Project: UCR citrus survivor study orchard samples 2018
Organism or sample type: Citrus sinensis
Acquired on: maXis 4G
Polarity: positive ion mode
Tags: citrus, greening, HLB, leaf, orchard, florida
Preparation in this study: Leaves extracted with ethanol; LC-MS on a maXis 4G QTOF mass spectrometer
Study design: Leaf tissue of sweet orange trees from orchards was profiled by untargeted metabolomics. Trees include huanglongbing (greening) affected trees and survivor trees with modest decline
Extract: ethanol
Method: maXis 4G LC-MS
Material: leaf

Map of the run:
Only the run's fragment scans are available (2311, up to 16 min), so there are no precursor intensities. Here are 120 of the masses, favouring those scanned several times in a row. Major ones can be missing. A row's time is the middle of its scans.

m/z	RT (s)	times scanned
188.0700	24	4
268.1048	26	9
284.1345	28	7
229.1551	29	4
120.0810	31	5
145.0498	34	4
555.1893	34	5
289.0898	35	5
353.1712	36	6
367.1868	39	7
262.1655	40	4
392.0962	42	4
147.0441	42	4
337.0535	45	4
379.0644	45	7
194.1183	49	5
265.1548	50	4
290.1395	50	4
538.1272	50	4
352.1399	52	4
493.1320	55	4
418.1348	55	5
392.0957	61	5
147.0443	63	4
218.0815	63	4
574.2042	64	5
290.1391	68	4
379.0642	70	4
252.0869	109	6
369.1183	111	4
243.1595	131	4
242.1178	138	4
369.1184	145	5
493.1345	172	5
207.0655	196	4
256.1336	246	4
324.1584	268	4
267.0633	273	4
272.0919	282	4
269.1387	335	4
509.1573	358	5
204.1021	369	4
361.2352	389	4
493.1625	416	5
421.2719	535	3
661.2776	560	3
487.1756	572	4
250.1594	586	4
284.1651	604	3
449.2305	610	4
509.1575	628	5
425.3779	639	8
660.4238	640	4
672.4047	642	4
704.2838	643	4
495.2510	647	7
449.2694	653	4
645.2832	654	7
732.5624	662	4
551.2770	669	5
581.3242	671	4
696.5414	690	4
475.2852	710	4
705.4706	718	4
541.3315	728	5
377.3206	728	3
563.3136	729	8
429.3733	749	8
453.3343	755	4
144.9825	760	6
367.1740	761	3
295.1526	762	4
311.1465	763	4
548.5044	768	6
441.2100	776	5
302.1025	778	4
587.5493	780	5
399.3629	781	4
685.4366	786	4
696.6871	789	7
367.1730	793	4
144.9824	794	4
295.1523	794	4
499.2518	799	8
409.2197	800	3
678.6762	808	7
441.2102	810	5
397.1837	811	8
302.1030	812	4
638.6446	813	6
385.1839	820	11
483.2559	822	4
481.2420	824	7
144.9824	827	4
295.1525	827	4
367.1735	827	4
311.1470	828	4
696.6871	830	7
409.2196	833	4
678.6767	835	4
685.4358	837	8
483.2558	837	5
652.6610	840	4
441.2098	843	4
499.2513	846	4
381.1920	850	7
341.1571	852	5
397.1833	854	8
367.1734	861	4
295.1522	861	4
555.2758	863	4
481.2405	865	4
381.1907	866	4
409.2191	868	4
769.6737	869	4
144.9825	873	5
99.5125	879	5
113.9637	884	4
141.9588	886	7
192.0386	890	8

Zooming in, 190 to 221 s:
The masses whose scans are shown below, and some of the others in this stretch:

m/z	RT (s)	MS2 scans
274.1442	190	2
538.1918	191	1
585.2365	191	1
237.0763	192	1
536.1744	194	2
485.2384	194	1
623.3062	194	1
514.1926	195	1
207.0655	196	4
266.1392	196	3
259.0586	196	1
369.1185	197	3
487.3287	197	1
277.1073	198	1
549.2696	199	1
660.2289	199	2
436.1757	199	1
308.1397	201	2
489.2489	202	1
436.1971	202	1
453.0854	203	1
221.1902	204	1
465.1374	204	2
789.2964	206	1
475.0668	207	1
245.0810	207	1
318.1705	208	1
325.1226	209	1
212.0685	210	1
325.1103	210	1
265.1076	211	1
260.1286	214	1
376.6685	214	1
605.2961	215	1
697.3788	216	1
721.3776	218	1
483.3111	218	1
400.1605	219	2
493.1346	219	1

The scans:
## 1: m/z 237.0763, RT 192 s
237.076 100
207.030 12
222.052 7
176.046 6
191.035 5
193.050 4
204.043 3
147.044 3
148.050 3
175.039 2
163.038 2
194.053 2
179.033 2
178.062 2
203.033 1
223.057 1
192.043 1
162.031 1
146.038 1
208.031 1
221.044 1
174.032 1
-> Precursor loses C2H6O to 191.035. Assigned product ions: 193.050 C10H9O4+, 191.035 C10H7O4+, 175.039 C10H7O3+, 147.044 C9H7O2+. Ion C12H13O5+, likely [M+H]+ of C12H12O5; structure open.

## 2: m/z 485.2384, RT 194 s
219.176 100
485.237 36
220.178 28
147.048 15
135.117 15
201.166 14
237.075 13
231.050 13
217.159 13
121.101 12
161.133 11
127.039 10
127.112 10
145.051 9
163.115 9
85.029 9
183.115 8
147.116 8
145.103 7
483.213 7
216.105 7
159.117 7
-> Precursor loses C12H20O10 to 161.133. Fragment formulas: 237.075 C12H13O5+, 231.050 C9H11O7+, 217.159 C15H21O+, 161.133 C12H17+, 135.117 C10H15+, 121.101 C9H13+. Best ion formula, uncertain: C24H37O10+.

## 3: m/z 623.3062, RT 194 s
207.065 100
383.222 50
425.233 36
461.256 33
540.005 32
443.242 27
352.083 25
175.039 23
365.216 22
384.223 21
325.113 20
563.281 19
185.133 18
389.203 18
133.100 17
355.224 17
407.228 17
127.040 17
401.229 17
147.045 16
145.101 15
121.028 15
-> Precursor loses C6H12O6 to 443.242. Fragments: 443.242 C26H35O6+, 425.233 C26H33O5+, 383.222 C24H31O4+, 207.065 C11H11O4+. Best ion formula, uncertain: C32H47O12+.

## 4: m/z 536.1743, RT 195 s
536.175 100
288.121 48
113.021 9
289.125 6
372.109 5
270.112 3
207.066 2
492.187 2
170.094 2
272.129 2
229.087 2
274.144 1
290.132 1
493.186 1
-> Best ion formula, uncertain: C23H31NNaO12+. This scan alone may not settle the call.

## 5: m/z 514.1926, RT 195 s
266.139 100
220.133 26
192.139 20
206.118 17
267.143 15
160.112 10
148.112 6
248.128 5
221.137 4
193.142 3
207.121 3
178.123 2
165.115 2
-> Best ion formula, uncertain: C23H32NO12+. This ion alone may not settle the call.

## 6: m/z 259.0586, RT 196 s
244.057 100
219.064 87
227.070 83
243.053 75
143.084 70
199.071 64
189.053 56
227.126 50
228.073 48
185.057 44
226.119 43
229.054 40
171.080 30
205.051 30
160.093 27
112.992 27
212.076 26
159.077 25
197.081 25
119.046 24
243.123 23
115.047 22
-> Appears at about the same time as scan 1, and together they fit one molecule, C12H12O5, as [M+H]+ there and [M+Na]+ here. The ion is then C12H12NaO5+.

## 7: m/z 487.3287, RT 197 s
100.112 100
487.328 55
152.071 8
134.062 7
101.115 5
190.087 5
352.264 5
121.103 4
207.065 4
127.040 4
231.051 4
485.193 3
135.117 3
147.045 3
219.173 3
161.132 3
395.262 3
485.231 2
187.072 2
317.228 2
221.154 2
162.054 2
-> Small ions: 152.071 C8H10NO2+, 100.112 C6H14N+.

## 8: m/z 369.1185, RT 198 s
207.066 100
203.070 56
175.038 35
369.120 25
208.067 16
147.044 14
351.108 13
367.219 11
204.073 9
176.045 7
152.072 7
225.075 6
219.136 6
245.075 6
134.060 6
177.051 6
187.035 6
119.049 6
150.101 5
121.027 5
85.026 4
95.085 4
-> Precursor loses H2O to 351.108, C6H10O5 to 207.066. Fragments: 207.066 C11H11O4+, 203.070 C12H11O3+. Ion C17H21O9+, likely [M+H]+ of C17H20O9; structure open.

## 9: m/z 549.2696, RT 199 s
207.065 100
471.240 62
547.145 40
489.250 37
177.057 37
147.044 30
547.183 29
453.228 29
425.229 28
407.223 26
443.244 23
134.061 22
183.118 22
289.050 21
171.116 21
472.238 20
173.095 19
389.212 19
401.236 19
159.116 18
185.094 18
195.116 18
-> Precursor loses C2H4O2 to 489.250. Fragment formulas: 489.250 C27H37O8+, 453.228 C27H33O6+, 207.065 C11H11O4+, 147.044 C9H7O2+. The ion is C29H41O10+.

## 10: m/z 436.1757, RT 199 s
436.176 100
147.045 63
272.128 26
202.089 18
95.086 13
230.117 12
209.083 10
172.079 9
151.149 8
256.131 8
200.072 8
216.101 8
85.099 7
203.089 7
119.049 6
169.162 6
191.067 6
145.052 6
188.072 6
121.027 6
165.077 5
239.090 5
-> Peaks explained: 272.128 C16H18NO3+, 147.045 C9H7O2+, 95.086 C7H11+. Best ion formula, uncertain: C25H26NO6+.

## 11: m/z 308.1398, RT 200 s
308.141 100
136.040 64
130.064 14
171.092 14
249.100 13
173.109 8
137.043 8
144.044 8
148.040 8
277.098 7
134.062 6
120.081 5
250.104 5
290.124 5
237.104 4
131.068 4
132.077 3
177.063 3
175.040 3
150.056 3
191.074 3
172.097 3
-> Precursor loses CH5N to 277.098. Best ion formula, uncertain: C18H18N3O2+. This scan alone may not settle the call.

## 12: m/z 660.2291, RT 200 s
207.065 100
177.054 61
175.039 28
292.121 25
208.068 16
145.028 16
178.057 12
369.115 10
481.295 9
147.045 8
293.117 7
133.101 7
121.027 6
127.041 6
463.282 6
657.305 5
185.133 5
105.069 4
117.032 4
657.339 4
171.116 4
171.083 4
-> Best ion formula, uncertain: C32H38NO14+. This ion alone may not settle the call.

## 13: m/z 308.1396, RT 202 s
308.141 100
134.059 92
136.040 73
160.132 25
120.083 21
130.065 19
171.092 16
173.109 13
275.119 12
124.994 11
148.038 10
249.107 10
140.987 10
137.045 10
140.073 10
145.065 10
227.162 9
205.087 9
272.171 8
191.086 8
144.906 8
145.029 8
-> Best ion formula, uncertain: C18H18N3O2+. This scan alone may not settle the call.

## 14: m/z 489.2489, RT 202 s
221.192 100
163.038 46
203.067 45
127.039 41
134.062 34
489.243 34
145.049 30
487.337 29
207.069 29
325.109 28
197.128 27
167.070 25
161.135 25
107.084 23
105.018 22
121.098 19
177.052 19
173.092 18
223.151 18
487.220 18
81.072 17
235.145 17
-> Best ion formula, uncertain: C27H37O8+. This scan alone may not settle the call. Some main peaks are unassigned, so the spectrum may be mixed.

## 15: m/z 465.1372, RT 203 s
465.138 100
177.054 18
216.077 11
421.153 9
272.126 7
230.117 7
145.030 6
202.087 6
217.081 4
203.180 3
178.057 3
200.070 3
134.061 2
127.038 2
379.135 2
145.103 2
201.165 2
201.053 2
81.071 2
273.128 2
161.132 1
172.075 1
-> Fragment formulas: 203.180 C15H23+, 201.165 C15H21+, 201.053 C10H10NaO3+, 177.054 C10H9O3+, 161.132 C12H17+. Ion C20H26NaO11+, likely [M+Na]+ of C20H26O11; structure open.

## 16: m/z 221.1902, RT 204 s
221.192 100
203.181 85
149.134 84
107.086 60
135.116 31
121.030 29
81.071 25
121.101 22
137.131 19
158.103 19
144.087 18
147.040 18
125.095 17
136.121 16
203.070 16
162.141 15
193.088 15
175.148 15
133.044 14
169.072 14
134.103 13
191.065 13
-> Precursor loses C2H6O to 175.148. Fragments: 175.148 C13H19+, 135.116 C10H15+, 121.101 C9H13+, 107.086 C8H11+. The ion is C15H25O+.

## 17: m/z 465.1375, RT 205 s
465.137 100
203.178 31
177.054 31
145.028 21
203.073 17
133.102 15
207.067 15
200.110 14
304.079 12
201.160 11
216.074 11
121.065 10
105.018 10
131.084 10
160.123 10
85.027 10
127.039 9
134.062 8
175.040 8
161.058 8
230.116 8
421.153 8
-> Fragments: 177.054 C10H9O3+, 145.028 C9H5O2+, 133.102 C10H13+, 121.065 C8H9O+. Best ion formula, uncertain: C20H26NaO11+.

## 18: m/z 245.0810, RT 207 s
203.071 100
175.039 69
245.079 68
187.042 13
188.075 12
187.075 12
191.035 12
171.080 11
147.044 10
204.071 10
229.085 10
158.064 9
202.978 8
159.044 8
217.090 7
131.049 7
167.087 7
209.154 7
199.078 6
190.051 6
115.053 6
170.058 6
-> Precursor loses C2H2O to 203.071, C2H2O3 to 171.080. Ranked ion formulas (unconfirmed): C14H13O4+ 0.95. The first would be C14H12O4 as [M+H]+. Assuming C14H13O4+: peaks explained: 203.071 C12H11O3+, 191.035 C10H7O4+, 187.075 C12H11O2+, 175.039 C10H7O3+.

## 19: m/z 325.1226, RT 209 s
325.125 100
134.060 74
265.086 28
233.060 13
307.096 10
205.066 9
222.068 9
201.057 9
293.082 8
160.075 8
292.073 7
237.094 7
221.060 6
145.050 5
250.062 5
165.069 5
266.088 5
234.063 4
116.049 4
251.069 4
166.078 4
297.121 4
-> Small ions: 160.075 C10H10NO+, 116.049 C8H6N+.

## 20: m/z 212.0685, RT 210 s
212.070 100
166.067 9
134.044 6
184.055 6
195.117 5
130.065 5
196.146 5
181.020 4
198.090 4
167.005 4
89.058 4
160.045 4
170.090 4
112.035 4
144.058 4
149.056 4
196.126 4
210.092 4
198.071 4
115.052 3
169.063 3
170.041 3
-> Precursor loses HNCO to 169.063. Small ions: 130.065 C9H8N+. Commonly read as 130.065 (indole methylene), though other structures fit.

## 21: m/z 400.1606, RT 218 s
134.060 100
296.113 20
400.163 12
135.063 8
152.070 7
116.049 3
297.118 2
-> Assigned product ions: 296.113 C14H18NO6+, 152.070 C8H10NO2+, 134.060 C8H8NO+. Best ion formula, uncertain: C18H26NO9+.
Chance of each structure for C18H25NO9 [M+H]+:
CNc1ccccc1C(=O)OCC1OC(OC(C)(C)C(=O)O)C(O)C(O)C1O (in silico): 0.11
something else: 0.89

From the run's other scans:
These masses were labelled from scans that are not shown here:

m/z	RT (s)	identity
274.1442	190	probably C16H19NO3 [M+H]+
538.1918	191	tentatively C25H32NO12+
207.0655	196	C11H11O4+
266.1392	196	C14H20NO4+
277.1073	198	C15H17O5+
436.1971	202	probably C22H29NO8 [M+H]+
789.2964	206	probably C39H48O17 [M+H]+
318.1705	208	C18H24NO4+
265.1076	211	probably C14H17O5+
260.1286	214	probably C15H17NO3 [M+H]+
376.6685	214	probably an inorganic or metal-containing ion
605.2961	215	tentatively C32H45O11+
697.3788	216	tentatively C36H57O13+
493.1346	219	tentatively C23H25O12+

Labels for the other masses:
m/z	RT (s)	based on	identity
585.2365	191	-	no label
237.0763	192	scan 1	probably C12H12O5 [M+H]+
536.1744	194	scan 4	tentatively C23H31NNaO12+
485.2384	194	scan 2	tentatively C24H37O10+
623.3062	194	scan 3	tentatively C32H47O12+
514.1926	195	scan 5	tentatively C23H32NO12+
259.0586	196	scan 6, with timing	probably [M+Na]+ of the molecule that gives 237.0763 (C12H12O5)
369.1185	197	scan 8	probably C17H20O9 [M+H]+
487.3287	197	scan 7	no label
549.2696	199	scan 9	probably C29H41O10+
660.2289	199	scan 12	tentatively C32H38NO14+
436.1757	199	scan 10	tentatively C25H26NO6+
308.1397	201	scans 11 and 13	tentatively C18H18N3O2+
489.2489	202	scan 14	tentatively C27H37O8+ (the spectrum may be mixed)
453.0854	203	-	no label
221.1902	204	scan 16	probably C15H25O+
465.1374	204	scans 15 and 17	probably C20H26O11 [M+Na]+
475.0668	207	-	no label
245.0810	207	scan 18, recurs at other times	no label (perhaps background, or a peak's tail)
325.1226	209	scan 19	no label
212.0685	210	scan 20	no label
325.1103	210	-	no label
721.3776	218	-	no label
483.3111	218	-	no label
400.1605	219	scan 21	tentatively C18H26NO9+

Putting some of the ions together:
- At 192 s, 2 masses probably come from one molecule, C12H12O5: 237.0763 [M+H]+ and 259.0586 [M+Na]+.